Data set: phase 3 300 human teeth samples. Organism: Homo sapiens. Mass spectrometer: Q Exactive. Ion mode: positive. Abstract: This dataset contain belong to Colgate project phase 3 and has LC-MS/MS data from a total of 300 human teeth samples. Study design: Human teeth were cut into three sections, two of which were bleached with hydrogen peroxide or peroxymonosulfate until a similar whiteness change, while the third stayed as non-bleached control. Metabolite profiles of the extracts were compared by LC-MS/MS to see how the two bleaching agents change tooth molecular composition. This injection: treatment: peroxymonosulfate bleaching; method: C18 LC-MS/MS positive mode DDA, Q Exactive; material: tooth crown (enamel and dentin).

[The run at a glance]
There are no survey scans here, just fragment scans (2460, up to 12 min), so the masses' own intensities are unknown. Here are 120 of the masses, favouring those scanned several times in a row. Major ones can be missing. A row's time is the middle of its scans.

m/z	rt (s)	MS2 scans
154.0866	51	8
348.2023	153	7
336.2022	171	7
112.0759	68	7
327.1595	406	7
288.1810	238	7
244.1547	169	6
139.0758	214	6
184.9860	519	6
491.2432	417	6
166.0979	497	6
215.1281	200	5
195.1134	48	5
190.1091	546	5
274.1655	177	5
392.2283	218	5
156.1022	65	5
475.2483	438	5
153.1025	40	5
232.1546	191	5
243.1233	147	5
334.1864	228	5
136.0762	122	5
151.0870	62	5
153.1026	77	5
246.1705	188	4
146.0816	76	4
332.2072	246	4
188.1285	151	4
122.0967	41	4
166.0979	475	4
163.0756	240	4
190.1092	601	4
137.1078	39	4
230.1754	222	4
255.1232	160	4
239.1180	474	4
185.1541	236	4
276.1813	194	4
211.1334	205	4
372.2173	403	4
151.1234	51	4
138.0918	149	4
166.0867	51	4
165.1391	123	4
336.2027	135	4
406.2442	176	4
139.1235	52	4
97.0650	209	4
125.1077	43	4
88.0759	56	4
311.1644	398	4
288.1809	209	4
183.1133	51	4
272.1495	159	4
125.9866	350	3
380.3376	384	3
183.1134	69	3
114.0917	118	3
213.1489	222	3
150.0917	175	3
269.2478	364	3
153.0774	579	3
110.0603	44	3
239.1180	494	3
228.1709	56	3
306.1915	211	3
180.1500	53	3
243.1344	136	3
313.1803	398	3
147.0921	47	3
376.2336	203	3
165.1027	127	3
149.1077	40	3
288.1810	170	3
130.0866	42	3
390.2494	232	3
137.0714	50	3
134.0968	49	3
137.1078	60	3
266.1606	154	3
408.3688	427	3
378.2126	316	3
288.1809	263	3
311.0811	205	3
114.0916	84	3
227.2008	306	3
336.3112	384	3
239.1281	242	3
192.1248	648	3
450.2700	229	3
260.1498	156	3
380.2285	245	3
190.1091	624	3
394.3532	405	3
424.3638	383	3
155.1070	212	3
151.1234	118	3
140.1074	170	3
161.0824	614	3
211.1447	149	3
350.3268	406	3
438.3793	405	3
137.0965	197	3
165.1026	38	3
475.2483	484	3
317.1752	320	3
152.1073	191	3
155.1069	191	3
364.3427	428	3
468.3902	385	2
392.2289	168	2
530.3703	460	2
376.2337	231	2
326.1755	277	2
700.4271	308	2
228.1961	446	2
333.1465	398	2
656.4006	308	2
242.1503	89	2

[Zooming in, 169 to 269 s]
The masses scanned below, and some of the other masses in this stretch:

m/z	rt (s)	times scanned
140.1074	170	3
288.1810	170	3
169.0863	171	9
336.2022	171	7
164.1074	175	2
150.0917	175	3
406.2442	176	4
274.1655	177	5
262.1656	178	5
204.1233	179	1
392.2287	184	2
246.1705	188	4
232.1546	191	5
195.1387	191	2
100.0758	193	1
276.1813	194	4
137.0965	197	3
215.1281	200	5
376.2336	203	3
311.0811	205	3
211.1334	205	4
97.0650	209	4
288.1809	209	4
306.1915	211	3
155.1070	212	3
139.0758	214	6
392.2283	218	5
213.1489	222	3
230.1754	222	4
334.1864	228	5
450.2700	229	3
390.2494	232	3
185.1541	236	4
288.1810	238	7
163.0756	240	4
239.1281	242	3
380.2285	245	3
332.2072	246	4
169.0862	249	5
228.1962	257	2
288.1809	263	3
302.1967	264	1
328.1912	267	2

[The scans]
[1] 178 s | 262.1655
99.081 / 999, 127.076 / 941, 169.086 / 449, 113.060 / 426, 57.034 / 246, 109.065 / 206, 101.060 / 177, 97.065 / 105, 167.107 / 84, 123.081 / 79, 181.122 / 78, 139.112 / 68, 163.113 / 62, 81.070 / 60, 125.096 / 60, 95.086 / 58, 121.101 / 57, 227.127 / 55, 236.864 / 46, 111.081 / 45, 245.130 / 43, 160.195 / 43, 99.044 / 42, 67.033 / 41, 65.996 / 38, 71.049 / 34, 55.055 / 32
C12H24NO5+; most likely C12H20O5 as [M+NH4]+. No structure assigned. (p = 0.97).
Peak formulas, by exact mass:
m/z 181.122 C11H17O2+
m/z 169.086 C9H13O3+
m/z 167.107 C10H15O2+
m/z 163.113 C11H15O+
m/z 139.112 C9H15O+
m/z 127.076 C7H11O2+
m/z 125.096 C8H13O+
m/z 121.101 C9H13+
m/z 113.060 C6H9O2+
m/z 111.081 C7H11O+
m/z 109.065 C7H9O+
m/z 101.060 C5H9O2+
m/z 99.081 C6H11O+
m/z 99.044 C5H7O2+
m/z 97.065 C6H9O+
m/z 95.086 C7H11+
m/z 81.070 C6H9+
m/z 57.034 C3H5O+

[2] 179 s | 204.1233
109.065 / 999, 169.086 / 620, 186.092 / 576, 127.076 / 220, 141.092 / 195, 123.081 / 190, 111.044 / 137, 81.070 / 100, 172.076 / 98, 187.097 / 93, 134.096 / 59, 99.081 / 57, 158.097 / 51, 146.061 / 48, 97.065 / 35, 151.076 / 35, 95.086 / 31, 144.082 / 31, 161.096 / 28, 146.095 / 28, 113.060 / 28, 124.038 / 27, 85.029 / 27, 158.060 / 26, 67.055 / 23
C9H18NO4+; most likely C9H14O4 as [M+NH4]+. No structure assigned. (p = 0.98).
Peak formulas, by exact mass:
m/z 169.086 C9H13O3+
m/z 141.092 C8H13O2+
m/z 127.076 C7H11O2+
m/z 111.044 C6H7O2+
m/z 109.065 C7H9O+
m/z 99.081 C6H11O+
m/z 81.070 C6H9+
Possible structures for C9H14O4 [M+NH4]+ (probability):
0.18 1,1-Cyclopentanediacetic acid, O=C(O)CC1(CC(=O)O)CCCC1
0.82 none of these

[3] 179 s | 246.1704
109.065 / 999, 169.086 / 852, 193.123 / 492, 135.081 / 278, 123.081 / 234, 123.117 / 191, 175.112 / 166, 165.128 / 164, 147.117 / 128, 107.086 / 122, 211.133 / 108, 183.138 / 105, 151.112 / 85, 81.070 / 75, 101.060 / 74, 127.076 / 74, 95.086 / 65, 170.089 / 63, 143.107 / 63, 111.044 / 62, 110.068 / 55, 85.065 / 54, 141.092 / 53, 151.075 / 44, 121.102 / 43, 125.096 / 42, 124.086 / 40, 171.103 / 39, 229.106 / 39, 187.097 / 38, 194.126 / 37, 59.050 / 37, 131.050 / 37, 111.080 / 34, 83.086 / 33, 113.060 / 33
Composition C12H24NO4+; not identified further. (p = 1.00).
Peak formulas, by exact mass:
m/z 211.133 C12H19O3+
m/z 193.123 C12H17O2+
m/z 183.138 C11H19O2+
m/z 175.112 C12H15O+
m/z 169.086 C9H13O3+
m/z 165.128 C11H17O+
m/z 151.112 C10H15O+
m/z 151.075 C9H11O2+
m/z 147.117 C11H15+
m/z 143.107 C8H15O2+
m/z 141.092 C8H13O2+
m/z 135.081 C9H11O+
m/z 127.076 C7H11O2+
m/z 125.096 C8H13O+
m/z 123.117 C9H15+
m/z 121.102 C9H13+
m/z 111.044 C6H7O2+
m/z 109.065 C7H9O+
m/z 107.086 C8H11+
m/z 101.060 C5H9O2+
m/z 95.086 C7H11+
m/z 85.065 C5H9O+
m/z 81.070 C6H9+

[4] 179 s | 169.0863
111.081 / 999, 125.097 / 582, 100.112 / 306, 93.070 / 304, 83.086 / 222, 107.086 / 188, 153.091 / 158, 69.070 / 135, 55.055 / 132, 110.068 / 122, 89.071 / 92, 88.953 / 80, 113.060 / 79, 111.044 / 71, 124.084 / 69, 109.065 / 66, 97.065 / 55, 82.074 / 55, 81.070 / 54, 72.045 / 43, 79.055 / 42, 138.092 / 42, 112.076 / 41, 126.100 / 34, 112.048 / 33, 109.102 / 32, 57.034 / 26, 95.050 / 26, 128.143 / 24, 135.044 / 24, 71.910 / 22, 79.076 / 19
Composition C9H13O3+; not identified further. (p = 1.00).
Peak formulas, by exact mass:
m/z 125.097 C8H13O+
m/z 113.060 C6H9O2+
m/z 111.081 C7H11O+
m/z 111.044 C6H7O2+
m/z 109.065 C7H9O+
m/z 107.086 C8H11+
m/z 97.065 C6H9O+
m/z 93.070 C7H9+
m/z 83.086 C6H11+
m/z 81.070 C6H9+
m/z 79.055 C6H7+
m/z 69.070 C5H9+
m/z 55.055 C4H7+

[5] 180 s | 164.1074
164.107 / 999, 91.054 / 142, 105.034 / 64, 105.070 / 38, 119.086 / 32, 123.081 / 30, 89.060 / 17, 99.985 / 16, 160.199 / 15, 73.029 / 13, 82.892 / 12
Composition C10H14NO+; not identified further. (p = 0.99).
Peak formulas, by exact mass:
m/z 164.107 C10H14NO+ (precursor)
m/z 119.086 C9H11+
m/z 105.070 C8H9+
m/z 105.034 C7H5O+
m/z 91.054 C7H7+

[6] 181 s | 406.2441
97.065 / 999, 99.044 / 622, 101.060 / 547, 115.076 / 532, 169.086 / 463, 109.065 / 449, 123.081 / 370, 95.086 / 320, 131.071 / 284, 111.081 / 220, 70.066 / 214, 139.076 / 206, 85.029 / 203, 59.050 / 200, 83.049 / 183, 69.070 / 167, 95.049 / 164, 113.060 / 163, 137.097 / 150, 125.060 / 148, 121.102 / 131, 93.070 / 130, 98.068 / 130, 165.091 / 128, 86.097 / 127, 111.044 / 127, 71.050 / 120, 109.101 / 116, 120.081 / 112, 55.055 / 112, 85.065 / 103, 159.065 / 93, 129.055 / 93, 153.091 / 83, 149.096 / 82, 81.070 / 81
Composition C19H36NO8+; not identified further. (p = 0.91).
Peak formulas, by exact mass:
m/z 169.086 C9H13O3+
m/z 165.091 C10H13O2+
m/z 159.065 C7H11O4+
m/z 153.091 C9H13O2+
m/z 149.096 C10H13O+
m/z 139.076 C8H11O2+
m/z 137.097 C9H13O+
m/z 131.071 C6H11O3+
m/z 129.055 C6H9O3+
m/z 125.060 C7H9O2+
m/z 121.102 C9H13+
m/z 115.076 C6H11O2+
m/z 113.060 C6H9O2+
m/z 111.081 C7H11O+
m/z 111.044 C6H7O2+
m/z 109.101 C8H13+
m/z 109.065 C7H9O+
m/z 101.060 C5H9O2+
m/z 99.044 C5H7O2+
m/z 97.065 C6H9O+
m/z 95.086 C7H11+
m/z 95.049 C6H7O+
m/z 93.070 C7H9+
m/z 85.065 C5H9O+
m/z 85.029 C4H5O2+
m/z 83.049 C5H7O+
m/z 81.070 C6H9+
m/z 71.050 C4H7O+
m/z 69.070 C5H9+
m/z 59.050 C3H7O+
m/z 55.055 C4H7+

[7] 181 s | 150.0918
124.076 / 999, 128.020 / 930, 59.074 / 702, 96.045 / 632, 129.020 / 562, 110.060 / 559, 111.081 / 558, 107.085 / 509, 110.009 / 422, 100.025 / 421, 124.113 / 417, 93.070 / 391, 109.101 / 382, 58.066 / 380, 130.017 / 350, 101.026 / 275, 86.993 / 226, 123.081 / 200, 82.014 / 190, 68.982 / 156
Composition C9H12NO+; not identified further. (p = 0.93).
Peak formulas, by exact mass:
m/z 124.076 C7H10NO+
m/z 111.081 C7H11O+
m/z 110.060 C6H8NO+
m/z 107.085 C8H11+
m/z 96.045 C5H6NO+
m/z 93.070 C7H9+
m/z 58.066 C3H8N+

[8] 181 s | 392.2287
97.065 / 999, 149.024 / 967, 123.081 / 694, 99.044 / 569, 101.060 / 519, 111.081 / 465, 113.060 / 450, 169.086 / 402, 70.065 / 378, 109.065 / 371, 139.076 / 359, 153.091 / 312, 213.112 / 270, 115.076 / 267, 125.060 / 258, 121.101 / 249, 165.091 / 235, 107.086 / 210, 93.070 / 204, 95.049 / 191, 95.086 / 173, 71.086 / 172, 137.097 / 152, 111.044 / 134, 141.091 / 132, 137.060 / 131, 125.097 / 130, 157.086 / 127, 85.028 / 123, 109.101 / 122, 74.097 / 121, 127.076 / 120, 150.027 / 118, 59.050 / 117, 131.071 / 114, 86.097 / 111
Composition C18H34NO8+; not identified further. (p = 0.99).
Peak formulas, by exact mass:
m/z 213.112 C11H17O4+
m/z 169.086 C9H13O3+
m/z 165.091 C10H13O2+
m/z 157.086 C8H13O3+
m/z 153.091 C9H13O2+
m/z 149.024 C8H5O3+
m/z 141.091 C8H13O2+
m/z 139.076 C8H11O2+
m/z 137.097 C9H13O+
m/z 137.060 C8H9O2+
m/z 131.071 C6H11O3+
m/z 127.076 C7H11O2+
m/z 125.097 C8H13O+
m/z 125.060 C7H9O2+
m/z 121.101 C9H13+
m/z 115.076 C6H11O2+
m/z 113.060 C6H9O2+
m/z 111.081 C7H11O+
m/z 111.044 C6H7O2+
m/z 109.101 C8H13+
m/z 109.065 C7H9O+
m/z 107.086 C8H11+
m/z 101.060 C5H9O2+
m/z 99.044 C5H7O2+
m/z 97.065 C6H9O+
m/z 95.086 C7H11+
m/z 95.049 C6H7O+
m/z 93.070 C7H9+
m/z 85.028 C4H5O2+
m/z 71.086 C5H11+
m/z 59.050 C3H7O+

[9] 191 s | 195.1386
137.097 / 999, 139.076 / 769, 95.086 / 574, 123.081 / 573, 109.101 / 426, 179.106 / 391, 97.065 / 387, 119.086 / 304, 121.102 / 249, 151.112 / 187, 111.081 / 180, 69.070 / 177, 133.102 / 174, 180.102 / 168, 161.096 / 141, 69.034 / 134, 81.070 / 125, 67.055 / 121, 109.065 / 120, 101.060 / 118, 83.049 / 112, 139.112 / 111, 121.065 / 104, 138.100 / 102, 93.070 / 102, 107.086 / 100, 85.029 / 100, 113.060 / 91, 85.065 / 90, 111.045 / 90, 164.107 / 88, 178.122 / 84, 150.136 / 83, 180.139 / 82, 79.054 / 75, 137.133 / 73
Composition C12H19O2+; not identified further. (p = 0.95).
Peak formulas, by exact mass:
m/z 179.106 C11H15O2+
m/z 161.096 C11H13O+
m/z 151.112 C10H15O+
m/z 139.112 C9H15O+
m/z 139.076 C8H11O2+
m/z 137.133 C10H17+
m/z 137.097 C9H13O+
m/z 133.102 C10H13+
m/z 121.102 C9H13+
m/z 121.065 C8H9O+
m/z 119.086 C9H11+
m/z 113.060 C6H9O2+
m/z 111.081 C7H11O+
m/z 111.045 C6H7O2+
m/z 109.101 C8H13+
m/z 109.065 C7H9O+
m/z 107.086 C8H11+
m/z 101.060 C5H9O2+
m/z 97.065 C6H9O+
m/z 95.086 C7H11+
m/z 93.070 C7H9+
m/z 85.065 C5H9O+
m/z 85.029 C4H5O2+
m/z 83.049 C5H7O+
m/z 81.070 C6H9+
m/z 79.054 C6H7+
m/z 69.070 C5H9+
m/z 69.034 C4H5O+
m/z 67.055 C5H7+

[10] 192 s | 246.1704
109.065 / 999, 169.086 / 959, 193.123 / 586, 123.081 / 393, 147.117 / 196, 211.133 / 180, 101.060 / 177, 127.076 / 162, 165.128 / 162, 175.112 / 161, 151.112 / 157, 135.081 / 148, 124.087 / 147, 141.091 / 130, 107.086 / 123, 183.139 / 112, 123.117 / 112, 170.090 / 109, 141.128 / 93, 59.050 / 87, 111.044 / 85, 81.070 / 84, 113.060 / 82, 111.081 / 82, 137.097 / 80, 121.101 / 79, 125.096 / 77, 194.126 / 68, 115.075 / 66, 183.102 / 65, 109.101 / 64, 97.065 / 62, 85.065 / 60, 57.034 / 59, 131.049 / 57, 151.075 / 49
Composition C12H24NO4+; not identified further. (p = 1.00).
Peak formulas, by exact mass:
m/z 211.133 C12H19O3+
m/z 193.123 C12H17O2+
m/z 183.139 C11H19O2+
m/z 183.102 C10H15O3+
m/z 175.112 C12H15O+
m/z 169.086 C9H13O3+
m/z 165.128 C11H17O+
m/z 151.112 C10H15O+
m/z 151.075 C9H11O2+
m/z 147.117 C11H15+
m/z 141.128 C9H17O+
m/z 141.091 C8H13O2+
m/z 137.097 C9H13O+
m/z 135.081 C9H11O+
m/z 131.049 C9H7O+
m/z 127.076 C7H11O2+
m/z 125.096 C8H13O+
m/z 123.117 C9H15+
m/z 121.101 C9H13+
m/z 115.075 C6H11O2+
m/z 113.060 C6H9O2+
m/z 111.081 C7H11O+
m/z 111.044 C6H7O2+
m/z 109.101 C8H13+
m/z 109.065 C7H9O+
m/z 107.086 C8H11+
m/z 101.060 C5H9O2+
m/z 97.065 C6H9O+
m/z 85.065 C5H9O+
m/z 81.070 C6H9+
m/z 59.050 C3H7O+
m/z 57.034 C3H5O+

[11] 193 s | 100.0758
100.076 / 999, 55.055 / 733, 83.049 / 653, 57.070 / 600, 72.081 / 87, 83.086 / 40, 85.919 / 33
Composition C5H10NO+; not identified further. (p = 1.00).
Peak formulas, by exact mass:
m/z 100.076 C5H10NO+ (precursor)
m/z 83.049 C5H7O+
m/z 72.081 C4H10N+
m/z 57.070 C4H9+
m/z 55.055 C4H7+
Possible structures for C5H9NO [M+H]+ (probability):
0.10 2-methylbut-2-enamide, CC=C(C)C(N)=O
0.90 none of these

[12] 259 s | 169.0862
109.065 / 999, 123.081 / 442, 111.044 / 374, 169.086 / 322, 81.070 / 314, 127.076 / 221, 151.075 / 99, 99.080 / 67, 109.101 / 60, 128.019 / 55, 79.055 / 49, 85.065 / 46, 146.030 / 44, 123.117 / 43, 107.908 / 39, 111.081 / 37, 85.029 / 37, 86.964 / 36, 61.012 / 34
Composition C9H13O3+; not identified further. (p = 1.00).
Peak formulas, by exact mass:
m/z 169.086 C9H13O3+ (precursor)
m/z 151.075 C9H11O2+
m/z 127.076 C7H11O2+
m/z 111.044 C6H7O2+
m/z 109.065 C7H9O+
m/z 99.080 C6H11O+
m/z 85.065 C5H9O+
m/z 81.070 C6H9+
m/z 79.055 C6H7+

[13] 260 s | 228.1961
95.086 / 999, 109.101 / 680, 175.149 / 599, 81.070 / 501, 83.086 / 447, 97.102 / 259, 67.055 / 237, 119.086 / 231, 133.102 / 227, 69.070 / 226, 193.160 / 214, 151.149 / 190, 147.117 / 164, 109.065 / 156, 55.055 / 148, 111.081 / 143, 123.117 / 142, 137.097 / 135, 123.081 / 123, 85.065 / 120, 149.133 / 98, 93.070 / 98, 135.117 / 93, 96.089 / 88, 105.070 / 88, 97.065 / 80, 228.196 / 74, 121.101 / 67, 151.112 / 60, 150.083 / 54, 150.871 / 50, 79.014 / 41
Composition C13H26NO2+; not identified further. (p = 1.00). Likely class: Fatty Acyls.
Peak formulas, by exact mass:
m/z 228.196 C13H26NO2+ (precursor)
m/z 193.160 C13H21O+
m/z 175.149 C13H19+
m/z 151.149 C11H19+
m/z 151.112 C10H15O+
m/z 149.133 C11H17+
m/z 147.117 C11H15+
m/z 135.117 C10H15+
m/z 133.102 C10H13+
m/z 123.117 C9H15+
m/z 121.101 C9H13+
m/z 119.086 C9H11+
m/z 111.081 C7H11O+
m/z 109.101 C8H13+
m/z 109.065 C7H9O+
m/z 105.070 C8H9+
m/z 97.102 C7H13+
m/z 97.065 C6H9O+
m/z 95.086 C7H11+
m/z 93.070 C7H9+
m/z 85.065 C5H9O+
m/z 83.086 C6H11+
m/z 81.070 C6H9+
m/z 69.070 C5H9+
m/z 67.055 C5H7+
m/z 55.055 C4H7+

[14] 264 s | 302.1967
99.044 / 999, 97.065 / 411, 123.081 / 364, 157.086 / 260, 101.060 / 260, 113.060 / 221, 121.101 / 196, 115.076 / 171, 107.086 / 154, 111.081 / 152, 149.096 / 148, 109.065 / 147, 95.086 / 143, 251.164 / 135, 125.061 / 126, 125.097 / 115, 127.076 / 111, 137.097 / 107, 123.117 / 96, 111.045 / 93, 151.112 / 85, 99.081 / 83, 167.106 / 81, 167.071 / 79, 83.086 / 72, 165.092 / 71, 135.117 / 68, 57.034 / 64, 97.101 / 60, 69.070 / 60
C15H28NO5+; most likely C15H24O5 as [M+NH4]+. No structure assigned. (p = 0.95).
Peak formulas, by exact mass:
m/z 165.092 C10H13O2+
m/z 157.086 C8H13O3+
m/z 151.112 C10H15O+
m/z 149.096 C10H13O+
m/z 137.097 C9H13O+
m/z 135.117 C10H15+
m/z 127.076 C7H11O2+
m/z 125.097 C8H13O+
m/z 125.061 C7H9O2+
m/z 123.117 C9H15+
m/z 121.101 C9H13+
m/z 115.076 C6H11O2+
m/z 113.060 C6H9O2+
m/z 111.081 C7H11O+
m/z 111.045 C6H7O2+
m/z 109.065 C7H9O+
m/z 107.086 C8H11+
m/z 101.060 C5H9O2+
m/z 99.081 C6H11O+
m/z 99.044 C5H7O2+
m/z 97.101 C7H13+
m/z 97.065 C6H9O+
m/z 95.086 C7H11+
m/z 83.086 C6H11+
m/z 69.070 C5H9+
m/z 57.034 C3H5O+

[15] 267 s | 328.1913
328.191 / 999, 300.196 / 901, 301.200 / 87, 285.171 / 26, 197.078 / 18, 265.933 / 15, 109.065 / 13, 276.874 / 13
Composition C20H26NO3+; not identified further. (p = 0.99).
Peak formulas, by exact mass:
m/z 328.191 C20H26NO3+ (precursor)
m/z 300.196 C19H26NO2+

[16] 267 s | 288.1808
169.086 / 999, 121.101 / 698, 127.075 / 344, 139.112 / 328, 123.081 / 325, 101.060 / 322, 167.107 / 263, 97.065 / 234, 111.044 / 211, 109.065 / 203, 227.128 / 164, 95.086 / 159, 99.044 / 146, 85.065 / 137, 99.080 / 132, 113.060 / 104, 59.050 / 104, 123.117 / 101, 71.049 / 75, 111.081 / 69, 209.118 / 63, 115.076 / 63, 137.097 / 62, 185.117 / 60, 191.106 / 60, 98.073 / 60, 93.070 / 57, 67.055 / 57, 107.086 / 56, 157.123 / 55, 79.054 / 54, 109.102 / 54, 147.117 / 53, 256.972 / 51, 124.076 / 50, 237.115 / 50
Composition C14H26NO5+; not identified further. (p = 0.97).
Peak formulas, by exact mass:
m/z 227.128 C12H19O4+
m/z 209.118 C12H17O3+
m/z 169.086 C9H13O3+
m/z 167.107 C10H15O2+
m/z 157.123 C9H17O2+
m/z 147.117 C11H15+
m/z 139.112 C9H15O+
m/z 137.097 C9H13O+
m/z 127.075 C7H11O2+
m/z 123.117 C9H15+
m/z 121.101 C9H13+
m/z 115.076 C6H11O2+
m/z 113.060 C6H9O2+
m/z 111.081 C7H11O+
m/z 111.044 C6H7O2+
m/z 109.102 C8H13+
m/z 109.065 C7H9O+
m/z 107.086 C8H11+
m/z 101.060 C5H9O2+
m/z 99.080 C6H11O+
m/z 99.044 C5H7O2+
m/z 97.065 C6H9O+
m/z 95.086 C7H11+
m/z 93.070 C7H9+
m/z 85.065 C5H9O+
m/z 79.054 C6H7+
m/z 71.049 C4H7O+
m/z 67.055 C5H7+
m/z 59.050 C3H7O+

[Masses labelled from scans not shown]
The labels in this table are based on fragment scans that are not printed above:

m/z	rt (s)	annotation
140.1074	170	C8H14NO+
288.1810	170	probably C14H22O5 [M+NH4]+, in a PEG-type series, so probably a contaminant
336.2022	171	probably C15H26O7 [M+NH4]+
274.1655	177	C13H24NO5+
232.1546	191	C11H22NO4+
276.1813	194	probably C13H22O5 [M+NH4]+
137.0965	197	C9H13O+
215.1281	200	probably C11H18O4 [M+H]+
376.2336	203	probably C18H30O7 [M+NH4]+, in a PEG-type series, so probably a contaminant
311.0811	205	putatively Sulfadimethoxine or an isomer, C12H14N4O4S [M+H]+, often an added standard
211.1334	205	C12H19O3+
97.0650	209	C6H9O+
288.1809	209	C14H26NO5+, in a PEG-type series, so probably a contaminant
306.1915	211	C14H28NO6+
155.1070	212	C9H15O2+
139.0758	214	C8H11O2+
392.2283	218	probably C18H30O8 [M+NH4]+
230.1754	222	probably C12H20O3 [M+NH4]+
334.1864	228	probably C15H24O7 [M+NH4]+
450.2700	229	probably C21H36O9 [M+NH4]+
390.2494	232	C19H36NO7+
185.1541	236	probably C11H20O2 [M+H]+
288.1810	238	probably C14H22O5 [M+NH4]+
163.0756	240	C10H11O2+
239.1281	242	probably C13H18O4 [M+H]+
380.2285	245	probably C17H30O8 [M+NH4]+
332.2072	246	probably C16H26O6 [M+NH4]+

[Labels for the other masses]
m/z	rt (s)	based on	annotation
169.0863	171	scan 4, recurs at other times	C9H13O3+ (perhaps background, or a peak's tail)
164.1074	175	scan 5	C10H14NO+
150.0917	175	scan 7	C9H12NO+
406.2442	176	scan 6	C19H36NO8+
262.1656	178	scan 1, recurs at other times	probably C12H20O5 [M+NH4]+ (perhaps background, or a peak's tail)
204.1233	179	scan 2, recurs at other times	probably C9H14O4 [M+NH4]+ (perhaps background, or a peak's tail)
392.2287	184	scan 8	C18H34NO8+
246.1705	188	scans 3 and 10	C12H24NO4+
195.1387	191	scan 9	C12H19O2+
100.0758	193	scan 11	C5H10NO+
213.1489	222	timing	probably [M+H]+ of the molecule that gives 230.1754 (C12H20O3)
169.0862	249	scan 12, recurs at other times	C9H13O3+ (perhaps background, or a peak's tail)
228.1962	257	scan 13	C13H26NO2+
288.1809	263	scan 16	C14H26NO5+
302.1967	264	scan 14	probably C15H24O5 [M+NH4]+
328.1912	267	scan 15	C20H26NO3+

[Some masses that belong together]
- At 222 s, 2 masses probably come from one molecule, C12H20O3: 230.1754 [M+NH4]+ and 213.1489 [M+H]+.